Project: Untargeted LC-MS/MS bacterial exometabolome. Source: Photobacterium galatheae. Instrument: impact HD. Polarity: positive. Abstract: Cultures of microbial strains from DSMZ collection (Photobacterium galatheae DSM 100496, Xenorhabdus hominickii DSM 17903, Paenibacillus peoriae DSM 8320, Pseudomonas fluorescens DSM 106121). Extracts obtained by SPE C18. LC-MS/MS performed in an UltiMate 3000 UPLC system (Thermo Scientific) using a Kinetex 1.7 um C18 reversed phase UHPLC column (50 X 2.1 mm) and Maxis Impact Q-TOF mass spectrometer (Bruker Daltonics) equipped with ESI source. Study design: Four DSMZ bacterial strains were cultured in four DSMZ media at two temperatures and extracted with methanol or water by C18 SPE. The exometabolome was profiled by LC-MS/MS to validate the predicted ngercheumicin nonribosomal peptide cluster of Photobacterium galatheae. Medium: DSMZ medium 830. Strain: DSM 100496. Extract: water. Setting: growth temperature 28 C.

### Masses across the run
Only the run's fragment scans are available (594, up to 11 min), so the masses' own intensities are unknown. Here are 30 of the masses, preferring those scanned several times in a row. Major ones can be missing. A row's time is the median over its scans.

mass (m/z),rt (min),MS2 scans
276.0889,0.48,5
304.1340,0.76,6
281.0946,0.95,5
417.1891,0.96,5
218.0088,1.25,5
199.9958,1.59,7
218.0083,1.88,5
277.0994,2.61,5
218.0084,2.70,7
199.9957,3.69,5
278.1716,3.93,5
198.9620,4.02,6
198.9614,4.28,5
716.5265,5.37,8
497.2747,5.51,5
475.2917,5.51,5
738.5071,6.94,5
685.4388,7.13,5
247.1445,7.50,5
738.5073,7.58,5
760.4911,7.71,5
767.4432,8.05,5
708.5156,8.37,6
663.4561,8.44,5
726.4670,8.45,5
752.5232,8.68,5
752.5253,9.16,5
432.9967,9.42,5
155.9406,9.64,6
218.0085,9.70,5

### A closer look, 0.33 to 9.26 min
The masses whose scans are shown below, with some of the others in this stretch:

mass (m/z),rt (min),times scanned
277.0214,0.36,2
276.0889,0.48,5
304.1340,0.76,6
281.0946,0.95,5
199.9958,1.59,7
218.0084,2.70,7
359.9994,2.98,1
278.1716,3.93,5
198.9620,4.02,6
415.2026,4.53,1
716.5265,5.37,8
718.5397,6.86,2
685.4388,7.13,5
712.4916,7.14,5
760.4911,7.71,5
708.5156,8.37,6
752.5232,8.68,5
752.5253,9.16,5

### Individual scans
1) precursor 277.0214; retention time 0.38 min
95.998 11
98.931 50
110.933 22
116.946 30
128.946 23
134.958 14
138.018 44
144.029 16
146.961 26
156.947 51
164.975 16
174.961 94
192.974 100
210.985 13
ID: Likely inorganic or metal-containing ion.

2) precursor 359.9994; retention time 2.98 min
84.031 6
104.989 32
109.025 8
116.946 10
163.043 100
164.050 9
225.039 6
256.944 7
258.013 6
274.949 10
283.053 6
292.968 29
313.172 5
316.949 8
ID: Unassigned.

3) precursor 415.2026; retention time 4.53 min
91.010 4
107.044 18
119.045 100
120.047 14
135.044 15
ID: Candidate ion formulas, none certain: C18H31N4O5S+ 0.09.

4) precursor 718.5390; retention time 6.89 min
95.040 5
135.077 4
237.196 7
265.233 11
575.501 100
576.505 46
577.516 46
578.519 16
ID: Fragments are those of a phosphatidylethanolamine. Mass fits PE 34:1, C39H76NO8P, as [M+H]+.
Peak formulas, by exact mass: 575.501 C37H67O4+; 577.516 C37H69O4+

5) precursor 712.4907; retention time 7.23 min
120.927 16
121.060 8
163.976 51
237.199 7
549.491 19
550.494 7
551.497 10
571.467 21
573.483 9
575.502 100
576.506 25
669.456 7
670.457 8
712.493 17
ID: Tentative composition C37H72NNaO8P+.
Peak formulas, by exact mass: 549.491 C35H65O4+; 571.467 C35H64NaO4+; 573.483 C35H66NaO4+; 575.502 C35H68NaO4+; 712.493 C37H72NNaO8P+ (precursor)

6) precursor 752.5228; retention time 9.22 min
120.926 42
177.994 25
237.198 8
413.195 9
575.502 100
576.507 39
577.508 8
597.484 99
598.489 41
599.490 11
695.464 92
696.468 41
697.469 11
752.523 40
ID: Tentative composition C40H76NNaO8P+.
Peak formulas, by exact mass: 695.464 C37H69NaO8P+ (C3H7N lost); 752.523 C40H76NNaO8P+ (precursor)

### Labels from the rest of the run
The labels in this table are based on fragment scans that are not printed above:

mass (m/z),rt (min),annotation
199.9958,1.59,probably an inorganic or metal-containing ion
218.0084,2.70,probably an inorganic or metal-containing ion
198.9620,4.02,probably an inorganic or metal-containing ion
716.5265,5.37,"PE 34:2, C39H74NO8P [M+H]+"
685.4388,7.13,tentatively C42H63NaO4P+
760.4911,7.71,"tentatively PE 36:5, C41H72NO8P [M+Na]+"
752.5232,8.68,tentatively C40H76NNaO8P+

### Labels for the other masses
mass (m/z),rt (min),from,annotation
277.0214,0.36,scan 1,probably an inorganic or metal-containing ion
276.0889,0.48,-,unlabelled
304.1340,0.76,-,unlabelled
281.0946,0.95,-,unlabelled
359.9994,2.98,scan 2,unlabelled
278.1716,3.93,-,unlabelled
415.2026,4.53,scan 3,unlabelled
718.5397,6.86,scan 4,"PE 34:1, C39H76NO8P [M+H]+"
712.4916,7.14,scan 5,tentatively C37H72NNaO8P+
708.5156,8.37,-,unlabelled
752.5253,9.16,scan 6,tentatively C40H76NNaO8P+